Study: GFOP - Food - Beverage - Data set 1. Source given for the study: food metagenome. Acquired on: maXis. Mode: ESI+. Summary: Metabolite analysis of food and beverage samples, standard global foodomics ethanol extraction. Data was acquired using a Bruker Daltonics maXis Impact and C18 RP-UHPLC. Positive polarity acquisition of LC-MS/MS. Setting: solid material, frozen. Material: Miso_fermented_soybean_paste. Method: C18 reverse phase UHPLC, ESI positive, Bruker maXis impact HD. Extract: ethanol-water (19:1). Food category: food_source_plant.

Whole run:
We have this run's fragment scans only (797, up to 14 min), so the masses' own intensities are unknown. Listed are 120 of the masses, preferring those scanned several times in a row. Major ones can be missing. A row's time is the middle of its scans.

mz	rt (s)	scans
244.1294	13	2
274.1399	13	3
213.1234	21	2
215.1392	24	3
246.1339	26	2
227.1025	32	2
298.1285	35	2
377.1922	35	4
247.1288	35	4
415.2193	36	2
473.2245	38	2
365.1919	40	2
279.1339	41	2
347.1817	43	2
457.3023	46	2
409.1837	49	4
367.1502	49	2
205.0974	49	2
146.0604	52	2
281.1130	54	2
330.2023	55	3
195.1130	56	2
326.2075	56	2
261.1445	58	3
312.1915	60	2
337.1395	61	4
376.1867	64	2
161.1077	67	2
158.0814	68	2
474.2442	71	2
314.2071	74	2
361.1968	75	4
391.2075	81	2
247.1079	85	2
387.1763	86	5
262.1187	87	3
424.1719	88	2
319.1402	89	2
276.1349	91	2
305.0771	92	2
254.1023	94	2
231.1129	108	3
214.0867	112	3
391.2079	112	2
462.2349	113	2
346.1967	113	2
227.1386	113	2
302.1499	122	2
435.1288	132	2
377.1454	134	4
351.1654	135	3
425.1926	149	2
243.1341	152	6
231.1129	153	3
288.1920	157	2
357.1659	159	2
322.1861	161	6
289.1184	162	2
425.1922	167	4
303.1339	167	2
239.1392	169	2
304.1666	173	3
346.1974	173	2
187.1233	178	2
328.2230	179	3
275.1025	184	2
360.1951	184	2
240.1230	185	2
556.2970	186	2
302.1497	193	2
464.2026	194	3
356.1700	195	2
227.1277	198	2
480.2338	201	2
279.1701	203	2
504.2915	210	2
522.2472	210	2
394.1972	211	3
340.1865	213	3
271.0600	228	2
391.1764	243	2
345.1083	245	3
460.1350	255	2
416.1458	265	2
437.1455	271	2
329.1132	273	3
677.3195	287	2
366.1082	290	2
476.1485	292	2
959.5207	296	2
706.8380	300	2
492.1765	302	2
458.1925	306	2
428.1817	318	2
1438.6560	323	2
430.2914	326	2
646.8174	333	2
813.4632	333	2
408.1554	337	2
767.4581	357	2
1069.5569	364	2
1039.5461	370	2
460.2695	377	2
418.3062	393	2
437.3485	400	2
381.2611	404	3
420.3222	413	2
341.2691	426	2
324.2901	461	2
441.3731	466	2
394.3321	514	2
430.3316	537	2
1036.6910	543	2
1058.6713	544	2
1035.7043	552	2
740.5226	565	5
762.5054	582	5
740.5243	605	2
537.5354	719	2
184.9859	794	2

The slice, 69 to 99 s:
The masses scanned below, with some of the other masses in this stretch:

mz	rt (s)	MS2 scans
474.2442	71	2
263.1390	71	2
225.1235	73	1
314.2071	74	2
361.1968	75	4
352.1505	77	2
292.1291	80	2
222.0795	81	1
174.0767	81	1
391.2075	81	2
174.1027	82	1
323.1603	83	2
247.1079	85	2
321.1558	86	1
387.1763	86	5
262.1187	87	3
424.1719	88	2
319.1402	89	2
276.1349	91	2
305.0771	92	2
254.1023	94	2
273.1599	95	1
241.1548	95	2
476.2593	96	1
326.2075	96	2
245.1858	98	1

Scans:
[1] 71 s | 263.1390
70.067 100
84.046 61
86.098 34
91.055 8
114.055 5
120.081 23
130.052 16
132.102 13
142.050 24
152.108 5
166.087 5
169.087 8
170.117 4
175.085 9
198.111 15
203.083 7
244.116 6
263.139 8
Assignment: Composition C14H19N2O3+; not identified further. A better scan would help confirm this. Some main peaks are unassigned, so the spectrum may be mixed.

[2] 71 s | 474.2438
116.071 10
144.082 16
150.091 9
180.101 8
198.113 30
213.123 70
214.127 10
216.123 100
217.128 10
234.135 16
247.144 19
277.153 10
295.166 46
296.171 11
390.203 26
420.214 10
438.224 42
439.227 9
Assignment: C21H36N3O9+; most likely C21H35N3O9 as [M+H]+. No structure assigned.
Chance of each structure for C21H35N3O9 [M+H]+: CC(C)C(NCC(=O)C(O)C(O)C(O)CO)C(=O)N1CCCC1C(=O)N1CCCC1C(=O)O (in silico), p=0.21; not listed, p=0.79
Annotated peaks: m/z 438.224 C21H32N3O7+ (2 H2O lost); m/z 420.214 C21H30N3O6+ (3 H2O lost); m/z 390.203 C20H28N3O5+; m/z 295.166 C15H23N2O4+; m/z 247.144 C14H19N2O2+; m/z 234.135 C10H20NO5+; m/z 216.123 C10H18NO4+; m/z 213.123 C10H17N2O3+; m/z 198.113 C10H16NO3+; m/z 144.082 C10H10N+; m/z 116.071 C5H10NO2+

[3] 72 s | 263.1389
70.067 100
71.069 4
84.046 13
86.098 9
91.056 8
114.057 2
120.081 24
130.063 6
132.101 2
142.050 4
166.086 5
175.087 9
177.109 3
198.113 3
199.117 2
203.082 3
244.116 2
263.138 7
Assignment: Composition C14H19N2O3+; not identified further. A better scan would help confirm this. Some main peaks are unassigned, so the spectrum may be mixed.

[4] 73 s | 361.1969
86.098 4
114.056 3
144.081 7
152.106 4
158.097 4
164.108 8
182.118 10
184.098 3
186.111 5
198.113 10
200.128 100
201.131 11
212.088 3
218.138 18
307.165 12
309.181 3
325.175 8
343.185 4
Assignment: C16H29N2O7+; most likely C16H28N2O7 as [M+H]+. No structure assigned.
Annotated peaks: m/z 307.165 C16H23N2O4+ (3 H2O lost); m/z 200.128 C10H18NO3+; m/z 198.113 C10H16NO3+; m/z 182.118 C10H16NO2+; m/z 164.108 C10H14NO+; m/z 158.097 C11H12N+; m/z 144.081 C10H10N+

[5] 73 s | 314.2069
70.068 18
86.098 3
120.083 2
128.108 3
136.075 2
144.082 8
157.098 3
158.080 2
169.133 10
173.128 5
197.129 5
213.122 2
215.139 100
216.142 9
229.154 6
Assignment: Tentatively Pro-Val-Val, CC(C)C(NC(=O)C(NC(=O)C1CCCN1)C(C)C)C(=O)O or a related isomer (C15H27N3O4, [M+H]+). A better scan would help confirm this.
Annotated peaks: m/z 215.139 C10H19N2O3+ (C5H9NO lost); m/z 197.129 C10H17N2O2+; m/z 144.082 C10H10N+

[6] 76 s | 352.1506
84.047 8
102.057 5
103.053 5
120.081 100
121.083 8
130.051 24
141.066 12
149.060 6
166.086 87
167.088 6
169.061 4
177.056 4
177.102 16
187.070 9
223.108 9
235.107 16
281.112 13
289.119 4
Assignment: Tentatively Glu-Gly-Phe, NC(CCC(=O)O)C(=O)NCC(=O)NC(Cc1ccccc1)C(=O)O or a related isomer (C16H21N3O6, [M+H]+).
Chance of each structure for C16H21N3O6 [M+H]+: Glu-Gly-Phe, NC(CCC(=O)O)C(=O)NCC(=O)NC(Cc1ccccc1)C(=O)O, p=0.22; NC(CCC(=O)NCC(=O)NC(Cc1ccccc1)C(=O)O)C(=O)O (in silico), p=0.06; not listed, p=0.72
Annotated peaks: m/z 289.119 C15H17N2O4+ (CH5NO2 lost); m/z 235.107 C12H15N2O3+; m/z 223.108 C11H15N2O3+; m/z 177.102 C10H13N2O+; m/z 177.056 C10H9O3+; m/z 169.061 C7H9N2O3+; m/z 166.086 C9H12NO2+; m/z 149.060 C9H9O2+; m/z 141.066 C6H9N2O2+; m/z 120.081 C8H10N+

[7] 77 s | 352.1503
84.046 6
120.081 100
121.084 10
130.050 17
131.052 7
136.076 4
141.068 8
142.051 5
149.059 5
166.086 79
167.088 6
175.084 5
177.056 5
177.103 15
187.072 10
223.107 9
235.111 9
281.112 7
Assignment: Tentatively Glu-Gly-Phe, NC(CCC(=O)O)C(=O)NCC(=O)NC(Cc1ccccc1)C(=O)O or a related isomer (C16H21N3O6, [M+H]+).
Chance of each structure for C16H21N3O6 [M+H]+: Glu-Gly-Phe, NC(CCC(=O)O)C(=O)NCC(=O)NC(Cc1ccccc1)C(=O)O, p=0.22; NC(CCC(=O)NCC(=O)NC(Cc1ccccc1)C(=O)O)C(=O)O (in silico), p=0.06; not listed, p=0.72
Annotated peaks: m/z 187.072 C7H11N2O4+; m/z 177.103 C10H13N2O+; m/z 177.056 C10H9O3+; m/z 166.086 C9H12NO2+; m/z 149.059 C9H9O2+; m/z 142.051 C6H8NO3+; m/z 136.076 C8H10NO+; m/z 130.050 C5H8NO3+; m/z 120.081 C8H10N+

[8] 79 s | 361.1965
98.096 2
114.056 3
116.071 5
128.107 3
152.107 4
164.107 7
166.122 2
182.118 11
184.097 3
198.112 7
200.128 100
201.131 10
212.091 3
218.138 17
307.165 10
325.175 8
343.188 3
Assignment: Composition C16H29N2O7+; not identified further.
Annotated peaks: m/z 307.165 C16H23N2O4+ (3 H2O lost); m/z 218.138 C10H20NO4+; m/z 200.128 C10H18NO3+; m/z 198.112 C10H16NO3+; m/z 182.118 C10H16NO2+; m/z 164.107 C10H14NO+; m/z 116.071 C5H10NO2+

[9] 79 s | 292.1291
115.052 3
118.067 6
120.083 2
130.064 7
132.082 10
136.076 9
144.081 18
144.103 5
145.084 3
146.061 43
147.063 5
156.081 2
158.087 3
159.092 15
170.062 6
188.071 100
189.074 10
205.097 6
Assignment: Tentatively NC(CO)C(=O)NC(Cc1c[nH]c2ccccc12)C(=O)O or a related isomer (C14H17N3O4, [M+H]+).
Annotated peaks: m/z 205.097 C11H13N2O2+ (C3H5NO2 lost); m/z 188.071 C11H10NO2+; m/z 159.092 C10H11N2+; m/z 146.061 C9H8NO+; m/z 144.103 C7H14NO2+; m/z 144.081 C10H10N+; m/z 136.076 C8H10NO+; m/z 132.082 C9H10N+

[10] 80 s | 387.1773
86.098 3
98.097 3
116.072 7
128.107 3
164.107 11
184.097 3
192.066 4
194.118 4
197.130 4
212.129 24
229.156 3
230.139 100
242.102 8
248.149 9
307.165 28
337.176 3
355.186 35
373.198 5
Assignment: By mass alone: 164.107 C10H14NO+, 116.072 C5H10NO2+.

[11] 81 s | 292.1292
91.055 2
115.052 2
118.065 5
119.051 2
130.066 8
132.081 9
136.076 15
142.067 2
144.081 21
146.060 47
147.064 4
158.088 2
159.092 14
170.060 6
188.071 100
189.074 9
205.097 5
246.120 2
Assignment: Tentatively NC(CO)C(=O)NC(Cc1c[nH]c2ccccc12)C(=O)O or a related isomer (C14H17N3O4, [M+H]+). Likely class: Carboxylic acids and derivatives.
Annotated peaks: m/z 188.071 C11H10NO2+; m/z 159.092 C10H11N2+; m/z 146.060 C9H8NO+; m/z 144.081 C10H10N+; m/z 136.076 C8H10NO+; m/z 132.081 C9H10N+; m/z 130.066 C9H8N+; m/z 118.065 C8H8N+

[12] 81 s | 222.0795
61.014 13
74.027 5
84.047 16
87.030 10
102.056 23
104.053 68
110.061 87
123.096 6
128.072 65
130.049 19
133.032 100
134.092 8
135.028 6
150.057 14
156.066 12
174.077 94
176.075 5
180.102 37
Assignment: C8H16NO4S+; most likely C8H15NO4S as [M+H]+. No structure assigned. Likely class: Carboxylic acids and derivatives.
Chance of each structure for C8H15NO4S [M+H]+: N-lactoyl-Methionine, CSCCC(NC(=O)C(C)O)C(=O)O, p=0.21; not listed, p=0.79
Annotated peaks: m/z 176.075 C7H14NO2S+ (CH2O2 lost); m/z 174.077 C7H12NO4+ (CH4S lost); m/z 156.066 C7H10NO3+; m/z 133.032 C5H9O2S+ (C3H7NO2 lost); m/z 130.049 C5H8NO3+ (C3H8OS lost); m/z 128.072 C6H10NO2+ (C2H6O2S lost); m/z 110.061 C6H8NO+; m/z 104.053 C4H10NS+; m/z 102.056 C4H8NO2+

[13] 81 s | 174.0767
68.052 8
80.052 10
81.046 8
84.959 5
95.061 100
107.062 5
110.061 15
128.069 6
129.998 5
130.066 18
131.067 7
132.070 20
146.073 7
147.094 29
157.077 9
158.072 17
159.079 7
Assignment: Composition C7H12NO4+; not identified further. May be an in-source fragment. Some main peaks are unassigned, so the spectrum may be mixed.

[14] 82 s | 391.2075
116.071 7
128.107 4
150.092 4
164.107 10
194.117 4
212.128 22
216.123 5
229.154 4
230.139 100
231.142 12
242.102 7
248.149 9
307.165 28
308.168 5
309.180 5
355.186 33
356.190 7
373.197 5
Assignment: C17H31N2O8+; most likely C17H30N2O8 as [M+H]+. No structure assigned. Likely class: Carboxylic acids and derivatives.
Chance of each structure for C17H30N2O8 [M+H]+: CC(C)CC(NCC(=O)C(O)C(O)C(O)CO)C(=O)N1CCCC1C(=O)O (in silico), p=0.17; CCC(C)C(NCC(=O)C(O)C(O)C(O)CO)C(=O)N1CCCC1C(=O)O (in silico), p=0.03; not listed, p=0.80
Annotated peaks: m/z 373.197 C17H29N2O7+ (H2O lost); m/z 355.186 C17H27N2O6+ (2 H2O lost); m/z 248.149 C11H22NO5+; m/z 242.102 C11H16NO5+; m/z 230.139 C11H20NO4+; m/z 216.123 C10H18NO4+; m/z 212.128 C11H18NO3+; m/z 164.107 C10H14NO+; m/z 128.107 C7H14NO+; m/z 116.071 C5H10NO2+

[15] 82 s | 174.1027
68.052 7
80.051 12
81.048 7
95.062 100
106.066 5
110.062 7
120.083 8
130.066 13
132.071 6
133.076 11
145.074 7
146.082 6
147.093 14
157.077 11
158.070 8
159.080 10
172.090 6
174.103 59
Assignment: Losses from the precursor: NH3 to 157.077, HCN to 147.093. By mass alone: 157.077 C10H9N2+, 147.093 C9H11N2+, 146.082 C6H12NO3+, 106.066 C7H8N+.

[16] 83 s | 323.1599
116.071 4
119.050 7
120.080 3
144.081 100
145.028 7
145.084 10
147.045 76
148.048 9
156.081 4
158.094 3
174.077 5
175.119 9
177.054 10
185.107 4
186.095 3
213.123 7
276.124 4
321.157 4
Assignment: C16H23N2O5+; most likely C16H22N2O5 as [M+H]+. No structure assigned.
Chance of each structure for C16H22N2O5 [M+H]+: OCC1OC(O)C(NCCc2c[nH]c3ccccc23)C(O)C1O (in silico), p=0.09; O=CC(NCCc1c[nH]c2ccccc12)C(O)C(O)C(O)CO (in silico), p=0.03; OCC1OC(NCCc2c[nH]c3ccccc23)C(O)C(O)C1O (in silico), p=0.03; not listed, p=0.85
Annotated peaks: m/z 276.124 C15H18NO4+ (CH5NO lost); m/z 174.077 C7H12NO4+; m/z 156.081 C11H10N+; m/z 147.045 C9H7O2+; m/z 145.028 C9H5O2+; m/z 144.081 C10H10N+; m/z 119.050 C8H7O+

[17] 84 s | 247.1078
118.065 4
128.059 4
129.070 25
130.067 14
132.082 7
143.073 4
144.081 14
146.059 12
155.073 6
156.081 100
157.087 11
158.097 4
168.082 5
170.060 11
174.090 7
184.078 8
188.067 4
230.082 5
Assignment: C13H15N2O3+; most likely C13H14N2O3 as [M+H]+. No structure assigned.
Chance of each structure for C13H14N2O3 [M+H]+: O=C(O)C1Cc2c([nH]c3ccccc23)C(CO)N1, p=0.38; 3-(2-acetyl-1H-indol-3-yl)-2-aminopropanoic acid, CC(=O)c1[nH]c2ccccc2c1CC(N)C(=O)O, p=0.04; 3-(3-acetylindol-3-yl)-2-aminopropanoic acid, CC(=O)C1(CC(N)C(=O)O)C=Nc2ccccc21, p=0.03; not listed, p=0.55
Annotated peaks: m/z 230.082 C13H12NO3+ (NH3 lost); m/z 170.060 C11H8NO+ (C2H7NO2 lost); m/z 168.082 C12H10N+ (CH5NO3 lost); m/z 158.097 C11H12N+ (C2H3NO3 lost); m/z 156.081 C11H10N+ (C2H5NO3 lost); m/z 144.081 C10H10N+; m/z 132.082 C9H10N+; m/z 129.070 C10H9+; m/z 118.065 C8H8N+

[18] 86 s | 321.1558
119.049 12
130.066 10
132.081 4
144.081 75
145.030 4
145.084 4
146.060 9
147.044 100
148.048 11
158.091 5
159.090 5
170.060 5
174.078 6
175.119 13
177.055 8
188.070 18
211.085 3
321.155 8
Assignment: C15H21N4O4+; most likely C15H20N4O4 as [M+H]+. No structure assigned.
Chance of each structure for C15H20N4O4 [M+H]+: N=C(N)NCCCC(NC(=O)C=Cc1ccc(O)cc1)C(=O)O (in silico), p=0.14; NC(N)=NCCCC(N)C(=O)OC(=O)C=Cc1ccc(O)cc1, p=0.05; N=C(NCCCC(N)C(=O)O)NC(=O)C=Cc1ccc(O)cc1 (in silico), p=0.04; not listed, p=0.77
Annotated peaks: m/z 321.155 C15H21N4O4+ precursor; m/z 188.070 C9H8N4O+•; m/z 177.055 C10H9O3+; m/z 175.119 C6H15N4O2+; m/z 170.060 C11H8NO+; m/z 147.044 C9H7O2+; m/z 146.060 C9H8NO+; m/z 144.081 C10H10N+; m/z 132.081 C9H10N+; m/z 130.066 C9H8N+; m/z 119.049 C8H7O+

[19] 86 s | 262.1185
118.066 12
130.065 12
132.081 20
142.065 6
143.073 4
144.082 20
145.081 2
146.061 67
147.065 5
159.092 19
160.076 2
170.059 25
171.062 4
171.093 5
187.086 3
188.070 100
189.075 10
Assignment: [M+H]+ of C13H15N3O3; probably Glycyl-tryptophan, NCC(=O)NC(Cc1c[nH]c2ccccc12)C(=O)O or a near isomer.
Annotated peaks: m/z 188.070 C11H10NO2+ (C2H6N2O lost); m/z 171.093 C11H11N2+ (C2H5NO3 lost); m/z 159.092 C10H11N2+; m/z 146.061 C9H8NO+; m/z 144.082 C10H10N+; m/z 142.065 C10H8N+; m/z 132.081 C9H10N+; m/z 130.065 C9H8N+; m/z 118.066 C8H8N+

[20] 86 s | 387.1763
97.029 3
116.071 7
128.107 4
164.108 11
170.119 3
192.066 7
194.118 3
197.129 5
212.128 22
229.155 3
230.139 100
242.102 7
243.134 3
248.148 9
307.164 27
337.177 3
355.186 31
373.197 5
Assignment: By mass alone: 164.108 C10H14NO+, 116.071 C5H10NO2+. Tentative formulas, best first: C17H27N2O8+ 0.49.

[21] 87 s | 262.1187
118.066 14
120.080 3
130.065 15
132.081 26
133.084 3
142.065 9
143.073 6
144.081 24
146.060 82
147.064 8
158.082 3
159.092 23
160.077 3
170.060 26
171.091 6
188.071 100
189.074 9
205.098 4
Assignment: [M+H]+ of C13H15N3O3; probably Glycyl-tryptophan, NCC(=O)NC(Cc1c[nH]c2ccccc12)C(=O)O or a near isomer. Likely class: Carboxylic acids and derivatives.
Annotated peaks: m/z 188.071 C11H10NO2+ (C2H6N2O lost); m/z 170.060 C11H8NO+ (C2H8N2O2 lost); m/z 159.092 C10H11N2+; m/z 146.060 C9H8NO+; m/z 144.081 C10H10N+; m/z 142.065 C10H8N+; m/z 132.081 C9H10N+; m/z 130.065 C9H8N+; m/z 118.066 C8H8N+

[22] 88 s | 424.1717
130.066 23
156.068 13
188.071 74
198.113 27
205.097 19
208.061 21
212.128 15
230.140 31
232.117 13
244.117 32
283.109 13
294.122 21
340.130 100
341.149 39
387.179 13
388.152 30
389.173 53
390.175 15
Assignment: Ion formula probably C19H26N3O8+.
Annotated peaks: m/z 388.152 C19H22N3O6+ (2 H2O lost); m/z 341.149 C16H23NO7+•; m/z 340.130 C18H18N3O4+; m/z 294.122 C14H18N2O5+•; m/z 283.109 C16H15N2O3+; m/z 230.140 C11H20NO4+; m/z 212.128 C11H18NO3+; m/z 208.061 C10H10NO4+; m/z 198.113 C10H16NO3+; m/z 188.071 C11H10NO2+; m/z 156.068 C10H8N2+•; m/z 130.066 C9H8N+

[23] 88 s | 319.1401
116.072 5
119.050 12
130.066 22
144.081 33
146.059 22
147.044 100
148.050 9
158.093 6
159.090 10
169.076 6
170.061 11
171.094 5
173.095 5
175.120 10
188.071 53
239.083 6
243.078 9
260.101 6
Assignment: Ion formula probably C15H19N4O4+.
Chance of each structure for C15H18N4O4 [M+H]+: Asn-Trp, NC(=O)CC(N)C(=O)NC(Cc1c[nH]c2ccccc12)C(=O)O, p=0.20; not listed, p=0.80
Annotated peaks: m/z 243.078 C13H11N2O3+ (C2H8N2O lost); m/z 239.083 C14H11N2O2+; m/z 188.071 C11H10NO2+; m/z 170.061 C11H8NO+; m/z 169.076 C11H9N2+; m/z 158.093 C6H12N3O2+; m/z 147.044 C9H7O2+; m/z 146.059 C7H6N4+•; m/z 144.081 C10H10N+; m/z 130.066 C9H8N+; m/z 119.050 C8H7O+

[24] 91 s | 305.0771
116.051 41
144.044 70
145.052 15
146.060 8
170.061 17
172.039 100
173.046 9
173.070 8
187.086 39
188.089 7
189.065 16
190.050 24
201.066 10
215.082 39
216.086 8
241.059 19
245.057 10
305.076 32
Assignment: C14H13N2O6+; most likely C14H12N2O6 as [M+H]+. No structure assigned. Likely class: Carboxylic acids and derivatives.
Chance of each structure for C14H12N2O6 [M+H]+: 2-(2-oxo-1,2-dihydroquinoline-4-carboxamido)succinic acid, O=C(O)CC(NC(=O)c1cc(O)nc2ccccc12)C(=O)O, p=0.25; not listed, p=0.75
Annotated peaks: m/z 305.076 C14H13N2O6+ precursor; m/z 245.057 C12H9N2O4+ (C2H4O2 lost); m/z 241.059 C10H11NO6+•; m/z 215.082 C12H11N2O2+ (C2H2O4 lost); m/z 201.066 C11H9N2O2+; m/z 190.050 C10H8NO3+; m/z 187.086 C11H11N2O+; m/z 173.046 C7H9O5+; m/z 172.039 C10H6NO2+; m/z 170.061 C11H8NO+; m/z 146.060 C9H8NO+; m/z 145.052 C9H7NO+•; m/z 144.044 C9H6NO+

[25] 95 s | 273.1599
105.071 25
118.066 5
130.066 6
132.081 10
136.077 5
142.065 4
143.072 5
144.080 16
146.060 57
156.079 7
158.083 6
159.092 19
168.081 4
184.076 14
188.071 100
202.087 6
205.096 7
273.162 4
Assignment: C16H21N2O2+; most likely C16H20N2O2 as [M+H]+. No structure assigned.
Annotated peaks: m/z 273.162 C16H21N2O2+ precursor; m/z 202.087 C12H12NO2+ (C4H9N lost); m/z 188.071 C11H10NO2+ (C5H11N lost); m/z 184.076 C12H10NO+ (C4H11NO lost); m/z 168.081 C12H10N+; m/z 159.092 C10H11N2+; m/z 146.060 C9H8NO+; m/z 142.065 C10H8N+; m/z 132.081 C9H10N+; m/z 130.066 C9H8N+; m/z 118.066 C8H8N+; m/z 105.071 C8H9+

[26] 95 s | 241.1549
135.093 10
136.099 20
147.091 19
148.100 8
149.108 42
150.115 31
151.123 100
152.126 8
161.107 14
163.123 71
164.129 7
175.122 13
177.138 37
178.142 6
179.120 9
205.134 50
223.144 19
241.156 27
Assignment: C12H21N2O3+; most likely C12H20N2O3 as [M+H]+. No structure assigned. Likely class: Diazines.
Annotated peaks: m/z 241.156 C12H21N2O3+ precursor; m/z 223.144 C12H19N2O2+ (H2O lost); m/z 205.134 C12H17N2O+ (2 H2O lost); m/z 177.138 C11H17N2+ (CH2O2 + H2O lost); m/z 163.123 C10H15N2+ (C2H6O3 lost); m/z 161.107 C10H13N2+; m/z 151.123 C9H15N2+ (C3H6O3 lost); m/z 150.115 C9H14N2+•; m/z 149.108 C9H13N2+ (C3H8O3 lost); m/z 136.099 C8H12N2+•; m/z 135.093 C8H11N2+

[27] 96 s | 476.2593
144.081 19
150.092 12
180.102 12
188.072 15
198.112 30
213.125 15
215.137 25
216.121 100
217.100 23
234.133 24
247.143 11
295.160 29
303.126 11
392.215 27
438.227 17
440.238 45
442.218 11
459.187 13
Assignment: Losses from the precursor: 2 H2O to 440.238. By mass alone: 150.092 C9H12NO+, 144.081 C10H10N+.

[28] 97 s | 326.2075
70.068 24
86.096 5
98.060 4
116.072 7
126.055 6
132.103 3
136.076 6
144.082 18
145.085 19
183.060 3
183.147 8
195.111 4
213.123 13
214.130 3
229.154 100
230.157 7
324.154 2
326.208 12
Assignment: By mass alone: 136.076 C8H10NO+, 86.096 C5H12N+.

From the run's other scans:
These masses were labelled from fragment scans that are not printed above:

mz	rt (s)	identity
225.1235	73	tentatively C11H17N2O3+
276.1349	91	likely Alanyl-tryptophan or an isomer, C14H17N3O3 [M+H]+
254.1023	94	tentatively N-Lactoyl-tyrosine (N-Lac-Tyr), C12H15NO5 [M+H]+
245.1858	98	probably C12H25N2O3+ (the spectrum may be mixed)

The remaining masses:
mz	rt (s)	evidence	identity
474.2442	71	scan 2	probably C21H35N3O9 [M+H]+
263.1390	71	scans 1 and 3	probably C14H19N2O3+ (the spectrum may be mixed)
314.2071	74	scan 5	tentatively Pro-Val-Val or an isomer, C15H27N3O4 [M+H]+
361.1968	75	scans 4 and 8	probably C16H28N2O7 [M+H]+
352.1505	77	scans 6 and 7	tentatively Glu-Gly-Phe or an isomer, C16H21N3O6 [M+H]+
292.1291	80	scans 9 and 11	tentatively NC(CO)C(=O)NC(Cc1c[nH]c2ccccc12)C(=O)O or an isomer, C14H17N3O4 [M+H]+
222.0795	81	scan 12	probably C8H15NO4S [M+H]+
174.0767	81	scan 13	probably C7H12NO4+ (the spectrum may be mixed)
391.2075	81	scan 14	probably C17H30N2O8 [M+H]+
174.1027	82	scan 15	not assigned
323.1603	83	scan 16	probably C16H22N2O5 [M+H]+
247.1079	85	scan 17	probably C13H14N2O3 [M+H]+
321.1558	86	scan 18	probably C15H20N4O4 [M+H]+
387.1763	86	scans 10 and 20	not assigned
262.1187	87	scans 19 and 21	likely Glycyl-tryptophan or an isomer, C13H15N3O3 [M+H]+
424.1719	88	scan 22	tentatively C19H26N3O8+
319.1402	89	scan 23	tentatively C15H19N4O4+
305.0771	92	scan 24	probably C14H12N2O6 [M+H]+
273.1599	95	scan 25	probably C16H20N2O2 [M+H]+
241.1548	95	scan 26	probably C12H20N2O3 [M+H]+
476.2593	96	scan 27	not assigned
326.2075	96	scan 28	not assigned